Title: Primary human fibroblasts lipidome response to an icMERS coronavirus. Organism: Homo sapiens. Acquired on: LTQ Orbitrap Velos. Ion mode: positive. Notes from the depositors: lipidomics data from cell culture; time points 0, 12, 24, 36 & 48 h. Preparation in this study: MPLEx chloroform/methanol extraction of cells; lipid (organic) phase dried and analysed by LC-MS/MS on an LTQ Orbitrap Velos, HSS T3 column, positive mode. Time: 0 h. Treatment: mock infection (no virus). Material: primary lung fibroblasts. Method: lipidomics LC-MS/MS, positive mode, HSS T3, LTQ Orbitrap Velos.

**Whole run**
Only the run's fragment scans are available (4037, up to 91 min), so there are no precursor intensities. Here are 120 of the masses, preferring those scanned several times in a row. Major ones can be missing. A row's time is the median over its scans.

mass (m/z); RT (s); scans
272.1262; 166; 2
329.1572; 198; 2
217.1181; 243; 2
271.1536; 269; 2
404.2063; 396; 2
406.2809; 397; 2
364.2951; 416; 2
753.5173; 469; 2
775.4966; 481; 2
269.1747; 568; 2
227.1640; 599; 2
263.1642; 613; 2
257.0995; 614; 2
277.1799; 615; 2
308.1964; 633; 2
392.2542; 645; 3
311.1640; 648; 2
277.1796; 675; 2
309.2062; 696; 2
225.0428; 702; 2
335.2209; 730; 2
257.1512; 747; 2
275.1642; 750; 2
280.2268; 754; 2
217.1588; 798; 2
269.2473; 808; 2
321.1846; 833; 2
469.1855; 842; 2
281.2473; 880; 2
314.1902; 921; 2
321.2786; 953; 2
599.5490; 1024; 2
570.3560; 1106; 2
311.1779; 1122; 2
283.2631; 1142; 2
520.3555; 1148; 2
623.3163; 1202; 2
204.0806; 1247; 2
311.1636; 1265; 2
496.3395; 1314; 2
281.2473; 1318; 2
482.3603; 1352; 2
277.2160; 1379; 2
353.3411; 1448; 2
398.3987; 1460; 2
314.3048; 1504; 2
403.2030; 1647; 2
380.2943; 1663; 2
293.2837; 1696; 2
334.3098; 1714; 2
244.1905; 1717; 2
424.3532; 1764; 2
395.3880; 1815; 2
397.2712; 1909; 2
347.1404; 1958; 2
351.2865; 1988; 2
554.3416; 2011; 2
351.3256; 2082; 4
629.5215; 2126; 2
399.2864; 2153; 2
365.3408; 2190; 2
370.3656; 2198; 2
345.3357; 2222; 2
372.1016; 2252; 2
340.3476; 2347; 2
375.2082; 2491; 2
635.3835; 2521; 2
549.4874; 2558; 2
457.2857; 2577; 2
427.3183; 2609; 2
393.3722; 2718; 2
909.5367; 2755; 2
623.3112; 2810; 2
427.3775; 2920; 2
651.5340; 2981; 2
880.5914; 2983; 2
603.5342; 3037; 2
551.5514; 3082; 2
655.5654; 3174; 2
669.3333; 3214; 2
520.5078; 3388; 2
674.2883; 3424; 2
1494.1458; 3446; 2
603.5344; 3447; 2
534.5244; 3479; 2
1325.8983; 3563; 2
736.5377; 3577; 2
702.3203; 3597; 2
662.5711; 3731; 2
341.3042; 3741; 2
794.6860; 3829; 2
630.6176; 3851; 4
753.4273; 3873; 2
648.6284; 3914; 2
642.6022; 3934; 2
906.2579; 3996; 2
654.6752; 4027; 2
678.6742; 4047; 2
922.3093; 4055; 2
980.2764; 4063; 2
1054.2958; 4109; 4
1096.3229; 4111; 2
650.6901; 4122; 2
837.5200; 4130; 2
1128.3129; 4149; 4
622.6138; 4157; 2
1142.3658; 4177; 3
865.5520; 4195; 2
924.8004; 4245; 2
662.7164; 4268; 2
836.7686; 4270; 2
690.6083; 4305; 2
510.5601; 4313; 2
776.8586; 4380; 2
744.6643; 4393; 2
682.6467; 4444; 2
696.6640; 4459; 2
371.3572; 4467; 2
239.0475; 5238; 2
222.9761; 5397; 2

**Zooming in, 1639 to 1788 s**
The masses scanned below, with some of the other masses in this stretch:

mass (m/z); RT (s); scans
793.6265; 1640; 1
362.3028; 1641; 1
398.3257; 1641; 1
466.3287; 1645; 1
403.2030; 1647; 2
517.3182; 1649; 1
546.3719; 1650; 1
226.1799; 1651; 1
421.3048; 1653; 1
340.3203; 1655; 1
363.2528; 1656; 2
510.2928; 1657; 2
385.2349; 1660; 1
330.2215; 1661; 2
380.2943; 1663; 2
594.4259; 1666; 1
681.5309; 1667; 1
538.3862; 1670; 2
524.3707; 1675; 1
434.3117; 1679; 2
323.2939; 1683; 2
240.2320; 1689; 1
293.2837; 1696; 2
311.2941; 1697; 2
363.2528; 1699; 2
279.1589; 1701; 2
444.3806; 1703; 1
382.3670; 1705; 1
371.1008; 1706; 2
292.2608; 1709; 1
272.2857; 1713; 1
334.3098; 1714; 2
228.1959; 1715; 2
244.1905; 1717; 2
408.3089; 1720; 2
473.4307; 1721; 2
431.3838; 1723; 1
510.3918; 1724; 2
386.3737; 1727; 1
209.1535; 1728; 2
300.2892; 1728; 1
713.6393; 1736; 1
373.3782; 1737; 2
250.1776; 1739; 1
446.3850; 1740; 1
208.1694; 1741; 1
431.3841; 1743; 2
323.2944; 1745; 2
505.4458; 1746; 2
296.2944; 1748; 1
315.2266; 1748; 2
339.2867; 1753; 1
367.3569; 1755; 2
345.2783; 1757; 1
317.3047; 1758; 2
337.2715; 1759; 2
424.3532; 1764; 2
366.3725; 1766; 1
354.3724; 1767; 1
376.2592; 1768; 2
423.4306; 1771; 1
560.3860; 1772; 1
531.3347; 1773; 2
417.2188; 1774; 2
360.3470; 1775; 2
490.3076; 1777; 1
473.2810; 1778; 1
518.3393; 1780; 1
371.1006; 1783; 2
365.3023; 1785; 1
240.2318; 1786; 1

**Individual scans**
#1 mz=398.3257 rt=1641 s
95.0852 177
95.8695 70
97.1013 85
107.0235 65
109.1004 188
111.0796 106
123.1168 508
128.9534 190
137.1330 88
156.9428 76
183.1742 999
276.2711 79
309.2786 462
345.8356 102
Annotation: Ion formula C23H44NO4+; adduct and structure open. Confidence 0.91.

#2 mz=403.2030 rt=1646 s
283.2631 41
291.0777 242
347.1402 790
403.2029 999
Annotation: Tentative composition C23H32O4P+. Confidence 0.60.
Chance of each structure for C23H31O4P [M+H]+: Cc1cc2c(c(C(C)(C)C)c1)OP(=O)(O)Oc1c(cc(C)cc1C(C)(C)C)C2 (0.16) | none of these (0.84)

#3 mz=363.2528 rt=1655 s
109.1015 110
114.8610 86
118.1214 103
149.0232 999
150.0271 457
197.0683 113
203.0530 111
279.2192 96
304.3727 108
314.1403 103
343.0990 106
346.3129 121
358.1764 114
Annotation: [M+H]+ of C22H34O4; a weak lead is Diheptyl phthalate, CCCCCCCOC(=O)c1ccccc1C(=O)OCCCCCCC or something close to it.

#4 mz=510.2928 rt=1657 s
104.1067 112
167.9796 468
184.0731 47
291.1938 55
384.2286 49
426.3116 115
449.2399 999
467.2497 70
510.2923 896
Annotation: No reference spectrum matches. Candidate ion formulas, none certain: C27H41N3NaO5+, score 0.08. Small ions: 104.1067 C5H14NO+.

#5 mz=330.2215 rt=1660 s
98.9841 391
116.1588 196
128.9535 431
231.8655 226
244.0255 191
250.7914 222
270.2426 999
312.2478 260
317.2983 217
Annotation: Tentative composition C24H28N+.

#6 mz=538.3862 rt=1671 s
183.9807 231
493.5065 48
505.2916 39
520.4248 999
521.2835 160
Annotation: Tentative composition C27H57NO7P+. Some main peaks are unassigned, so the spectrum may be mixed.

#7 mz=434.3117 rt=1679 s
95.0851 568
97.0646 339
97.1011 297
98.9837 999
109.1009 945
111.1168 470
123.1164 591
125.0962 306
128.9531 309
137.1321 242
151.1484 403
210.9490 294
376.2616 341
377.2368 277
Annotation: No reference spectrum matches. No formula scored well. Small ions: 151.1484 C11H19+, 123.1164 C9H15+, 111.1168 C8H15+, 109.1009 C8H13+, 95.0851 C7H11+.

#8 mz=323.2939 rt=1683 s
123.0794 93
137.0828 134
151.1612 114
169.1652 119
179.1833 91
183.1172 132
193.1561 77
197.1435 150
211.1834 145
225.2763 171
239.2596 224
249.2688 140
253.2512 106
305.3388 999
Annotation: Ion formula C21H39O2+; adduct and structure open. This scan alone may not settle the call. Some main peaks are unassigned, so the spectrum may be mixed.

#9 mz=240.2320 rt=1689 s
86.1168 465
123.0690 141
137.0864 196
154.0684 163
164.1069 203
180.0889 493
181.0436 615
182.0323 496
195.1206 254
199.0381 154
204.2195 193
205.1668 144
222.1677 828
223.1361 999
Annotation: Tentative composition C15H30NO+. Some main peaks are unassigned, so the spectrum may be mixed.

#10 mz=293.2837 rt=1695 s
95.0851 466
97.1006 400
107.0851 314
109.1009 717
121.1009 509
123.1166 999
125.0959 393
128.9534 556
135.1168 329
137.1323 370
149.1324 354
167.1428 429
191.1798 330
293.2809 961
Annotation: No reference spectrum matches. No formula scored well. Small ions: 167.1428 C11H19O+, 123.1166 C9H15+, 121.1009 C9H13+, 109.1009 C8H13+, 95.0851 C7H11+.

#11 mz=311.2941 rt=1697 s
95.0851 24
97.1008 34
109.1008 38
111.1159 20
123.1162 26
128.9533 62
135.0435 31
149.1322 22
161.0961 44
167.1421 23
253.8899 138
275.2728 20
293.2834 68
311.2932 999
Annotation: Ion C20H39O2+, likely [M+H]+ of C20H38O2; structure open. Confidence 0.73.

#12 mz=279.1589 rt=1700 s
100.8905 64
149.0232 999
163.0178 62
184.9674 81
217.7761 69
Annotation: Ion C16H23O4+, likely [M+H]+ of C16H22O4; structure open. Confidence 0.78.

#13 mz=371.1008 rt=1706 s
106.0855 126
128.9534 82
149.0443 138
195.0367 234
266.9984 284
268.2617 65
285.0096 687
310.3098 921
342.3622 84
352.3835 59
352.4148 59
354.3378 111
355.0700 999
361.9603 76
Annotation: Reads as siloxane background ion. Confidence 0.95.

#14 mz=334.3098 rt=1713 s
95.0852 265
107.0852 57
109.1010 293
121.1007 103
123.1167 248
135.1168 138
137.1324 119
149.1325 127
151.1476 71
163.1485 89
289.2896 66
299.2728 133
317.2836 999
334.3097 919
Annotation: Ion formula C22H40NO+; adduct and structure open. Confidence 1.00.

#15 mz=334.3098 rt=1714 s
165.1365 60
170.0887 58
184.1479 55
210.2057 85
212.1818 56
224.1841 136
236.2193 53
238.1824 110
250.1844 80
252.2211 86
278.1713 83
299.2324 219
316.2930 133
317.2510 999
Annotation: Ion formula C22H40NO+; adduct and structure open. This scan alone may not settle the call. Some main peaks are unassigned, so the spectrum may be mixed.

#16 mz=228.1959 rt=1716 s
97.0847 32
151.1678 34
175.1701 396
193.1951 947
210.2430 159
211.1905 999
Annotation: Ion formula C13H26NO2+; adduct and structure open. This scan alone may not settle the call. Some main peaks are unassigned, so the spectrum may be mixed.

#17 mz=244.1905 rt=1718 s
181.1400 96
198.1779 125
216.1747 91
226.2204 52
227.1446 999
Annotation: Ion formula C13H26NO3+; adduct and structure open. This scan alone may not settle the call. Some main peaks are unassigned, so the spectrum may be mixed.

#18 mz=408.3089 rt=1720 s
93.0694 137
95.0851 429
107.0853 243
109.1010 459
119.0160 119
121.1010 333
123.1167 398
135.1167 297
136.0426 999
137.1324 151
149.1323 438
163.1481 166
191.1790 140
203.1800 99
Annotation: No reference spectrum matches. No formula scored well. Small ions: 149.1323 C11H17+, 123.1167 C9H15+, 121.1010 C9H13+, 109.1010 C8H13+, 95.0851 C7H11+.

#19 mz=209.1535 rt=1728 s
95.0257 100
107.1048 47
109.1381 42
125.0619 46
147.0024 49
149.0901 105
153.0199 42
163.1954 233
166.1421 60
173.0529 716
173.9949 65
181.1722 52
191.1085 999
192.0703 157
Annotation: Ion formula C13H21O2+; adduct and structure open. This scan alone may not settle the call. Some main peaks are unassigned, so the spectrum may be mixed.

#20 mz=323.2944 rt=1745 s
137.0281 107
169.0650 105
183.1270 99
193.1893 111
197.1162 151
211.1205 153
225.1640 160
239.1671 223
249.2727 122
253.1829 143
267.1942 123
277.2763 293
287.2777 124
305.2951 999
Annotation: Ion formula C21H39O2+; adduct and structure open. This scan alone may not settle the call. Some main peaks are unassigned, so the spectrum may be mixed.

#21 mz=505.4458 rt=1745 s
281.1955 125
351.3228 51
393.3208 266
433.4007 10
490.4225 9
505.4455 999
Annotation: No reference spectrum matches. Candidate ion formulas, none certain: C29H61O6+, score 0.30.

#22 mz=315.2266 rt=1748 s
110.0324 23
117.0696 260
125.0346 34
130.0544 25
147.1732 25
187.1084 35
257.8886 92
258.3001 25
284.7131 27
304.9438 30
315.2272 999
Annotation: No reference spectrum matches. No formula scored well.

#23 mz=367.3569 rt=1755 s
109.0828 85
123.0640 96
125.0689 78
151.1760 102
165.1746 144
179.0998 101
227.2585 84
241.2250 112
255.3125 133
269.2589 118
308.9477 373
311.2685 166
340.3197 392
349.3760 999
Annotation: Ion formula C24H47O2+; adduct and structure open. This scan alone may not settle the call. Some main peaks are unassigned, so the spectrum may be mixed.

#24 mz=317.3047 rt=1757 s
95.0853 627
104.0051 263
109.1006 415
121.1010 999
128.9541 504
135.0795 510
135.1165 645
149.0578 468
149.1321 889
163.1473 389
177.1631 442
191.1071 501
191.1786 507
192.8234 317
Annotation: Tentative composition C19H41O3+. Confidence 0.76.

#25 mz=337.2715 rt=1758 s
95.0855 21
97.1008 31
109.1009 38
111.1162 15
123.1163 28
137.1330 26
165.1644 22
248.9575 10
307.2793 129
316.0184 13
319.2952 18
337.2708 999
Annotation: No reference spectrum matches. No formula scored well. Small ions: 137.1330 C10H17+, 123.1163 C9H15+, 109.1009 C8H13+, 97.1008 C7H13+, 95.0855 C7H11+.

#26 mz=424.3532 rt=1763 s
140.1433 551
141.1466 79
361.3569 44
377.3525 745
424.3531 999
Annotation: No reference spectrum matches. Candidate ion formulas, none certain: C24H46N3O3+, score 0.75. The first would be C24H45N3O3 as [M+H]+. Small ions: 140.1433 C9H18N+.

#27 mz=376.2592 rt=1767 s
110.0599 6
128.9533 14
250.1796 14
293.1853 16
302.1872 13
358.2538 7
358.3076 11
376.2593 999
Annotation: Tentative composition C21H34N3O3+. Confidence 0.74.

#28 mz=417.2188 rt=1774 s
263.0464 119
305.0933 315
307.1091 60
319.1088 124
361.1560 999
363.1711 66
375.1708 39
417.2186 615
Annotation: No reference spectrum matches. Candidate ion formulas, none certain: C24H34O4P+, score 0.44. Mass differences fit C4H8 to 361.1560.

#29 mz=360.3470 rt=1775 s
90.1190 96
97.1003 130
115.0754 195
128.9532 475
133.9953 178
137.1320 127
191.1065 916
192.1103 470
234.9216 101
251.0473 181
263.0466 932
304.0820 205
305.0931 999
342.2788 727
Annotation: Tentative composition C21H46NO3+. This scan alone may not settle the call.

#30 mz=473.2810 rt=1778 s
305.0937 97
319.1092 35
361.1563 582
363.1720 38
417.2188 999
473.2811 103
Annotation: Ion C28H42O4P+, likely [M+H]+ of C28H41O4P; structure open. Confidence 0.92.
Chance of each structure for C28H41O4P [M+H]+: CC(C)(C)c1cc2c(c(C(C)(C)C)c1)OP(=O)(O)Oc1c-2cc(C(C)(C)C)cc1C(C)(C)C (0.31) | CCCc1cc2c(c(C(C)(C)C)c1)OP(=O)(O)Oc1c(cc(CCC)cc1C(C)(C)C)CC2 (0.03) | none of these (0.66)

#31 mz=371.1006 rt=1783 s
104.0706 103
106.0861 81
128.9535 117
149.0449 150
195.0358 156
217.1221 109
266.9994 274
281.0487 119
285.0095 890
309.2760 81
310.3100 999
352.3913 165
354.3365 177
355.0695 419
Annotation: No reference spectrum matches. No formula scored well. Small ions: 106.0861 C4H12NO2+, 104.0706 C4H10NO2+.

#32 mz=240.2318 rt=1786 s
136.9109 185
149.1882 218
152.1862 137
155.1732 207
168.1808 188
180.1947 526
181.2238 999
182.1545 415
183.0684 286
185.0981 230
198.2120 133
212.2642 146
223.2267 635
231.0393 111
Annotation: Tentative composition C15H30NO+. Possibly formed in the source. Some main peaks are unassigned, so the spectrum may be mixed.

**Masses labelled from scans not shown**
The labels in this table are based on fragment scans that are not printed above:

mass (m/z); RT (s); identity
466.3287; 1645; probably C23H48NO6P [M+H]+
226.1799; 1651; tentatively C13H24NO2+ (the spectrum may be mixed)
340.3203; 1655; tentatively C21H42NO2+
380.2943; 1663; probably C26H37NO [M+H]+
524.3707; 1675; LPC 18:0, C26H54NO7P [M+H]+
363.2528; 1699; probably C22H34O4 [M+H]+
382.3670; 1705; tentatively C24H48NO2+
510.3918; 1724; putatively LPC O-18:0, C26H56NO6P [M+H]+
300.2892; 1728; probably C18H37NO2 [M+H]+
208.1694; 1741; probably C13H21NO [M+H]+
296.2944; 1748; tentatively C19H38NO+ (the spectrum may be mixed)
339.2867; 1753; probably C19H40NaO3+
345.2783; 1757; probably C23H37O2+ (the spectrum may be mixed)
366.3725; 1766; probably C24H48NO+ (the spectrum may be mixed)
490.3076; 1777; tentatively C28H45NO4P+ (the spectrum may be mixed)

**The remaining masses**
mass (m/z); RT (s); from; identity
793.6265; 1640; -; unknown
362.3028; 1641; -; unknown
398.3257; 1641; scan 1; C23H44NO4+
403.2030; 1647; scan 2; tentatively C23H32O4P+
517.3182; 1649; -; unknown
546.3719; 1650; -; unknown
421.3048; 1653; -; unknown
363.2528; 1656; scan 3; tentatively Diheptyl phthalate or an isomer, C22H34O4 [M+H]+, usually a lab contaminant
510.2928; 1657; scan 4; unknown
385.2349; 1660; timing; probably [M+Na]+ of the molecule that gives 363.2528 (tentatively Diheptyl phthalate or an isomer), usually a lab contaminant
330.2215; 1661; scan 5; tentatively C24H28N+
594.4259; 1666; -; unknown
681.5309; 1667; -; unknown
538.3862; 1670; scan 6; tentatively C27H57NO7P+ (the spectrum may be mixed)
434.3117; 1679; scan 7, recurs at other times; unknown (perhaps background, or a peak's tail)
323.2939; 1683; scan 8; probably C21H39O2+ (the spectrum may be mixed)
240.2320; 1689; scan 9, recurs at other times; tentatively C15H30NO+ (the spectrum may be mixed) (perhaps background, or a peak's tail)
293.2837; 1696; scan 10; unknown
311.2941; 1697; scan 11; probably C20H38O2 [M+H]+
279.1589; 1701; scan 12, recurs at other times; probably C16H22O4 [M+H]+ (perhaps background, or a peak's tail)
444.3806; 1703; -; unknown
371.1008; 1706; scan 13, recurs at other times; probably a siloxane background ion (perhaps background, or a peak's tail)
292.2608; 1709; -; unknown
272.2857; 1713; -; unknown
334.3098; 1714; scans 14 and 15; C22H40NO+
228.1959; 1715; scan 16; probably C13H26NO2+ (the spectrum may be mixed)
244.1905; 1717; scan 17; probably C13H26NO3+ (the spectrum may be mixed)
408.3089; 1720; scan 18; unknown
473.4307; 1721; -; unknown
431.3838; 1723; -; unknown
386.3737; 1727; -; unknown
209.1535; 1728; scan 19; probably C13H21O2+ (the spectrum may be mixed)
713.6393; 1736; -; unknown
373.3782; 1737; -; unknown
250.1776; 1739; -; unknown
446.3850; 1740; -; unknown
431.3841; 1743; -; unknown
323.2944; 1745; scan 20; probably C21H39O2+ (the spectrum may be mixed)
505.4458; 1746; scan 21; unknown
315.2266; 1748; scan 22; unknown
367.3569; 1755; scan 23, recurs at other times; probably C24H47O2+ (the spectrum may be mixed) (perhaps background, or a peak's tail)
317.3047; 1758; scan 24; tentatively C19H41O3+
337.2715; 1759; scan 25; unknown
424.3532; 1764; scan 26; unknown
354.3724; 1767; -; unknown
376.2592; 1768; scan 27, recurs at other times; tentatively C21H34N3O3+ (perhaps background, or a peak's tail)
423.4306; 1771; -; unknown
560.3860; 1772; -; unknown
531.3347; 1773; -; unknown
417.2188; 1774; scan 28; unknown
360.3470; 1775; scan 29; tentatively C21H46NO3+
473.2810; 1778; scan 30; probably C28H41O4P [M+H]+
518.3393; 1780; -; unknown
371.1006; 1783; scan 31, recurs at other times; unknown (perhaps background, or a peak's tail)
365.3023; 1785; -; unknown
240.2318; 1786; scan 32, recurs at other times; tentatively C15H30NO+ (the spectrum may be mixed) (perhaps background, or a peak's tail)

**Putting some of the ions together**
- At 1656 s, 2 masses probably come from one molecule, tentatively Diheptyl phthalate or an isomer (C22H34O4), usually a lab contaminant: 363.2528 [M+H]+ and 385.2349 [M+Na]+.